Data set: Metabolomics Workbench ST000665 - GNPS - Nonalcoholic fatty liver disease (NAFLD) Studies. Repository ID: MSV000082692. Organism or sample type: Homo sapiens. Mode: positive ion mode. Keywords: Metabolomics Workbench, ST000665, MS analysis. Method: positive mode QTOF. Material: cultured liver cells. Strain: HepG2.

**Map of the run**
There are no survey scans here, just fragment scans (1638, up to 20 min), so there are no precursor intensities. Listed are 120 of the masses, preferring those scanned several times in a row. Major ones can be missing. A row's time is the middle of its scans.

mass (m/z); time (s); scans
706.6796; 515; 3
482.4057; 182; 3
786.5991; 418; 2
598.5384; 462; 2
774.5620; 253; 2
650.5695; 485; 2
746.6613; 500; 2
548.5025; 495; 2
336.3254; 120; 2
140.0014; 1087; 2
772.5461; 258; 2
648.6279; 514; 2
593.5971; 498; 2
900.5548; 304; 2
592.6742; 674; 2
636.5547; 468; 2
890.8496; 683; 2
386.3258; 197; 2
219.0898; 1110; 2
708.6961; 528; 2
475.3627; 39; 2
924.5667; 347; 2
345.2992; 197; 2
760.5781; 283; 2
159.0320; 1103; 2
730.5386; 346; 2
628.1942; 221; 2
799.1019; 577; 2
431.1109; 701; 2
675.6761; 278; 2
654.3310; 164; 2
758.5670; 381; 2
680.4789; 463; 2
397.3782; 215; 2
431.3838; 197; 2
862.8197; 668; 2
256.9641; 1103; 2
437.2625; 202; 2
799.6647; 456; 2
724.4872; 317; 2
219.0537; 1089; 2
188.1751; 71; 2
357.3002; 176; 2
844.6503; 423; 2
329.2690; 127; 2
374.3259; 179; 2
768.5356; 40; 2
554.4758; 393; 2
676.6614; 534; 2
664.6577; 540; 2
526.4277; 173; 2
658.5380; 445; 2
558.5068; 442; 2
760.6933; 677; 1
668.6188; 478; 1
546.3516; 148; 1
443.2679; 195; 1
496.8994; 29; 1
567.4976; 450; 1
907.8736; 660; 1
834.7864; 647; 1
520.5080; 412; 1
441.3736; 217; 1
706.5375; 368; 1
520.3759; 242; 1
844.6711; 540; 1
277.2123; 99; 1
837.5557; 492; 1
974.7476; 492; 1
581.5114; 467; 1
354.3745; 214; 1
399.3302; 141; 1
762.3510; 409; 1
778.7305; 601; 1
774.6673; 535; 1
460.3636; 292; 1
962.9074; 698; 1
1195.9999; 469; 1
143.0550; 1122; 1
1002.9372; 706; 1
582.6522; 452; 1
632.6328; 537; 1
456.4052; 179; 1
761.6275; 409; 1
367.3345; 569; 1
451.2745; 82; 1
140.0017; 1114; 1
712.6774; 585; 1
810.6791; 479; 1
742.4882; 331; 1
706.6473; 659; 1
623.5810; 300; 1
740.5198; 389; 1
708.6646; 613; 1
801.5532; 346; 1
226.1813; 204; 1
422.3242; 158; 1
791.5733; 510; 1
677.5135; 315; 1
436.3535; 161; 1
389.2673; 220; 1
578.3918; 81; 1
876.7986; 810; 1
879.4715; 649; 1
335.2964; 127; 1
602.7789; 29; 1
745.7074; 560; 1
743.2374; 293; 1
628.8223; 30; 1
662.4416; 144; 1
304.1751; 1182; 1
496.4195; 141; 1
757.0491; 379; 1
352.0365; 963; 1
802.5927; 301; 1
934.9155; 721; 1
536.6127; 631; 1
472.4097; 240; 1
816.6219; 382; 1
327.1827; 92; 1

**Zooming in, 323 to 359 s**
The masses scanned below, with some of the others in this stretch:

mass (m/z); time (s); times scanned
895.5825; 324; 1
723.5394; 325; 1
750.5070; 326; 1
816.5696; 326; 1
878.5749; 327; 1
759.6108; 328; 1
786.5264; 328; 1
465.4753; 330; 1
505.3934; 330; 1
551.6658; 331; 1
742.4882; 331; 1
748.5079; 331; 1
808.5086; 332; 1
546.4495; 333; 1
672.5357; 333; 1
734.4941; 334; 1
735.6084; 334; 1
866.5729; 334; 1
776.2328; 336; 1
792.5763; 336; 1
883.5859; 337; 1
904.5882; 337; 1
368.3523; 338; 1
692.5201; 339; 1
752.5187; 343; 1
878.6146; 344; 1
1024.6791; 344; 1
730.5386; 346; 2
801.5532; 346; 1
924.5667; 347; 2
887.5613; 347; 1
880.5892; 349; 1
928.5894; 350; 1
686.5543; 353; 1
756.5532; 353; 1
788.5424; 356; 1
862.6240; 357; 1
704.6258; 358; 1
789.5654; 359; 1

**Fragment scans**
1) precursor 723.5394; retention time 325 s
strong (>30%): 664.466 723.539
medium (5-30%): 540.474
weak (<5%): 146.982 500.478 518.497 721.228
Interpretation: Tentatively the lipid SM 34:2;O2 (C39H77N2O6P, [M+Na]+). (p = 0.55).
Peak formulas, by exact mass: 664.466 C36H68NNaO6P+ (C3H9N lost); 723.539 C39H77N2NaO6P+ precursor

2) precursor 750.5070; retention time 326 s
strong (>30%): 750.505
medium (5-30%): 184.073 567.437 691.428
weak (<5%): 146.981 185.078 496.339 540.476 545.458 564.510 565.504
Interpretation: Likely formula C40H74NO8P ([M+Na]+, ion C40H74NNaO8P+). (p = 0.96). Likely class: Glycerophospholipids.
Peak formulas, by exact mass: 146.981 C2H5NaO4P+; 691.428 C37H65NaO8P+ (C3H9N lost); 750.505 C40H74NNaO8P+ precursor

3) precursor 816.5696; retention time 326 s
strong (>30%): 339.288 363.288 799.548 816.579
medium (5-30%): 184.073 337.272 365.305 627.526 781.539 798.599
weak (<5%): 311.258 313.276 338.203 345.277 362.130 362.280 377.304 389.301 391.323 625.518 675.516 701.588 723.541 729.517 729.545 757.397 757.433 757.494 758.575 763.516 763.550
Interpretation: Likely formula C44H79O10P ([M+NH4]+, ion C44H83NO10P+). (p = 0.97).
Peak formulas, by exact mass: 184.073 C5H15NO4P+; 337.272 C21H37O3+; 339.288 C21H39O3+; 363.288 C23H39O3+; 365.305 C23H41O3+; 781.539 C44H78O9P+ (H2O + NH3 lost); 799.548 C44H80O10P+ (NH3 lost); 816.579 C44H83NO10P+ precursor

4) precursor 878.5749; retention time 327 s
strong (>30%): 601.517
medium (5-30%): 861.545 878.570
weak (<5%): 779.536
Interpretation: Likely formula C45H81O13P ([M+NH4]+, ion C45H85NO13P+). (p = 0.95). Likely class: Glycerophospholipids.
Peak formulas, by exact mass: 601.517 C39H69O4+; 861.545 C45H82O13P+ (NH3 lost); 878.570 C45H85NO13P+ precursor

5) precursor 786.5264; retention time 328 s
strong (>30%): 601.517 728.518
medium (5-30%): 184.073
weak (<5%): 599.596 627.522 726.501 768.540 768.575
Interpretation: [M+H]+ of PS 36:3, C42H76NO10P (rule-based lipid annotation).
Peak formulas, by exact mass: 601.517 C39H69O4+ (C3H8NO6P lost); 728.518 C40H75NO8P+ (C2H2O2 lost)

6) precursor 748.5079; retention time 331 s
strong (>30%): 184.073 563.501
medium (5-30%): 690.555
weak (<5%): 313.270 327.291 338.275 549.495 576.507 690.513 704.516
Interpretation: [M+H]+ of PS 33:1, C39H74NO10P (rule-based lipid annotation).
Peak formulas, by exact mass: 563.501 C36H67O4+ (C3H8NO6P lost)

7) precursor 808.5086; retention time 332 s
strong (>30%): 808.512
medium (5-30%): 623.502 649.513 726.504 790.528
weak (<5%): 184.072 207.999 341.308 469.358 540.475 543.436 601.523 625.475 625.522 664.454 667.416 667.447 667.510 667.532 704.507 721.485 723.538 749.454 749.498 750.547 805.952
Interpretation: Comes out with scan 5, and the two masses fit one molecule, C42H76NO10P, as [M+H]+ there and [M+Na]+ here. [M+Na]+ of PS 36:3, C42H76NO10P. This ion alone may not settle the call. (p = 0.91).
Peak formulas, by exact mass: 207.999 C3H8NNaO6P+; 601.523 C39H69O4+; 667.416 C40H60O6P+; 808.512 C42H76NNaO10P+ precursor

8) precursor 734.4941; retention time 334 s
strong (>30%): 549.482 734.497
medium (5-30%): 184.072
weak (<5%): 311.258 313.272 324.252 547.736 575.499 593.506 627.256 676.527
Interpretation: Likely formula C38H72NO10P ([M+H]+, ion C38H73NO10P+). (p = 0.99). Likely class: Glycerophospholipids.
Peak formulas, by exact mass: 184.072 C5H15NO4P+; 593.506 C37H70O3P+ (CH3NO7 lost); 734.497 C38H73NO10P+ precursor

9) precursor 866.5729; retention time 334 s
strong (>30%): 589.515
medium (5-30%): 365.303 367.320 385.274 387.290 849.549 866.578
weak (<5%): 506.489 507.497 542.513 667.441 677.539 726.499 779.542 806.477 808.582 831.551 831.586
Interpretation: [M+NH4]+ of PI 35:2, C44H81O13P (rule-based lipid annotation).
Peak formulas, by exact mass: 365.303 C23H41O3+; 367.320 C23H43O3+; 387.290 C25H39O3+; 849.549 C44H82O13P+ (NH3 lost); 866.578 C44H85NO13P+ precursor

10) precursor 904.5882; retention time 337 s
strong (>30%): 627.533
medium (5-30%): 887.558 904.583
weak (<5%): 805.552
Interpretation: Probably PI 38:4, C47H83O13P, as [M+NH4]+. (p = 0.82).
Peak formulas, by exact mass: 627.533 C41H71O4+; 904.583 C47H87NO13P+ precursor

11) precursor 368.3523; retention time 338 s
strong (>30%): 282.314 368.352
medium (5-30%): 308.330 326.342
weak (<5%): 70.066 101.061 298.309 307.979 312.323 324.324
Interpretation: Composition C23H46NO2+; not identified further. (p = 0.98).
Peak formulas, by exact mass: 282.314 C19H40N+ (C4H6O2 lost); 308.330 C21H42N+ (C2H4O2 lost); 326.342 C21H44NO+ (C2H2O lost); 368.352 C23H46NO2+ precursor

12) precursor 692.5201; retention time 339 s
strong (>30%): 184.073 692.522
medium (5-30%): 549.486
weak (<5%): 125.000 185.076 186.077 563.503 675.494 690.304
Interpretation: Level 3: PC 29:0 | C37H74NO8P | [M+H]+.
Peak formulas, by exact mass: 184.073 C5H15NO4P+; 549.486 C35H65O4+; 692.522 C37H75NO8P+ precursor

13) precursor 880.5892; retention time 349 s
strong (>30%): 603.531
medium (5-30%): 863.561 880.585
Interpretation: Likely formula C45H83O13P ([M+NH4]+, ion C45H87NO13P+). (p = 1.00).
Peak formulas, by exact mass: 863.561 C45H84O13P+ (NH3 lost); 880.585 C45H87NO13P+ precursor

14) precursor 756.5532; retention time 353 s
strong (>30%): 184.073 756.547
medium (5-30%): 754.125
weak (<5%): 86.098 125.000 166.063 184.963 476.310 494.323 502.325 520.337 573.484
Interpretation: [M+H]+ of PC 34:3, C42H78NO8P (rule-based lipid annotation).
Peak formulas, by exact mass: 125.000 C2H6O4P+; 184.073 C5H15NO4P+; 756.547 C42H79NO8P+ precursor

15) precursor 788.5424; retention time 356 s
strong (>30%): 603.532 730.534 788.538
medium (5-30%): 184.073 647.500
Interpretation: Likely formula C42H78NO10P ([M+H]+, ion C42H79NO10P+). (p = 0.98). Likely class: Glycerophospholipids.
Peak formulas, by exact mass: 184.073 C5H15NO4P+; 603.532 C39H71O4+ (C3H8NO6P lost); 647.500 C36H72O7P+ (C6H7NO3 lost); 730.534 C40H77NO8P+ (C2H2O2 lost); 788.538 C42H79NO10P+ precursor

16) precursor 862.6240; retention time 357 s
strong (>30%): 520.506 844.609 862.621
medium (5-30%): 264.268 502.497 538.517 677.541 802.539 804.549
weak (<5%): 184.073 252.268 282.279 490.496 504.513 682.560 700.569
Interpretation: C46H87NO13, [M+H]+: Hex2Cer 18:1;O2/16:0 or an isomer (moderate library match).
Peak formulas, by exact mass: 264.268 C18H34N+; 282.279 C18H36NO+; 502.497 C34H64NO+; 520.506 C34H66NO2+; 538.517 C34H68NO3+; 844.609 C46H86NO12+ (H2O lost); 862.621 C46H88NO13+ precursor

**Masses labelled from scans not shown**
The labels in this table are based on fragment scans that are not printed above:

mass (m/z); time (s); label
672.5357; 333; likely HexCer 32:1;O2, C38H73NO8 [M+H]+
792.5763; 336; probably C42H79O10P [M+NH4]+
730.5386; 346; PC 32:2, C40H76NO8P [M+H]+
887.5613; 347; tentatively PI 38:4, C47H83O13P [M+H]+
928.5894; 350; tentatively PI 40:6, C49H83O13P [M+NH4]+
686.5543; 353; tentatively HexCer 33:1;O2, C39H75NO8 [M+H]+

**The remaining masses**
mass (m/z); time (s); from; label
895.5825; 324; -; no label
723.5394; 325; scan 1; tentatively SM 34:2;O2, C39H77N2O6P [M+Na]+
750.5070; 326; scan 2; probably C40H74NO8P [M+Na]+
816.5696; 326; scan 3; probably C44H79O10P [M+NH4]+
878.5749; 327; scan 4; probably C45H81O13P [M+NH4]+
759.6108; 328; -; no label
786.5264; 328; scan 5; PS 36:3, C42H76NO10P [M+H]+
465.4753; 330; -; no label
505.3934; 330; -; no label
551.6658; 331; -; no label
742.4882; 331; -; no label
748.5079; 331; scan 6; PS 33:1, C39H74NO10P [M+H]+
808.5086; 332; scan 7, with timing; probably [M+Na]+ of the molecule that gives 786.5264 (PS 36:3)
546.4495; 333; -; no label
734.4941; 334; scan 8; probably C38H72NO10P [M+H]+
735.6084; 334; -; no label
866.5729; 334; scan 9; PI 35:2, C44H81O13P [M+NH4]+
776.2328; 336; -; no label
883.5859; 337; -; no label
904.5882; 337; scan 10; likely PI 38:4, C47H83O13P [M+NH4]+
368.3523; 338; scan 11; C23H46NO2+
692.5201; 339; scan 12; PC 29:0, C37H74NO8P [M+H]+
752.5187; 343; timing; probably [M+Na]+ of the molecule that gives 730.5386 (PC 32:2)
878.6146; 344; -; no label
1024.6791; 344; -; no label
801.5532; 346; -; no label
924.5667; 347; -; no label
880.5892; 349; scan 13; probably C45H83O13P [M+NH4]+
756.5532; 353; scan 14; PC 34:3, C42H78NO8P [M+H]+
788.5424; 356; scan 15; probably C42H78NO10P [M+H]+
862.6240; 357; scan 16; tentatively Hex2Cer 18:1;O2/16:0 or an isomer, C46H87NO13 [M+H]+
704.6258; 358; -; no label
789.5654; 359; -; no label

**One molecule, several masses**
- At 328 s, 2 masses probably come from one molecule, PS 36:3 (C42H76NO10P): 786.5264 [M+H]+ and 808.5086 [M+Na]+.
- At 346 s, 2 masses probably come from one molecule, PC 32:2 (C40H76NO8P): 730.5386 [M+H]+ and 752.5187 [M+Na]+.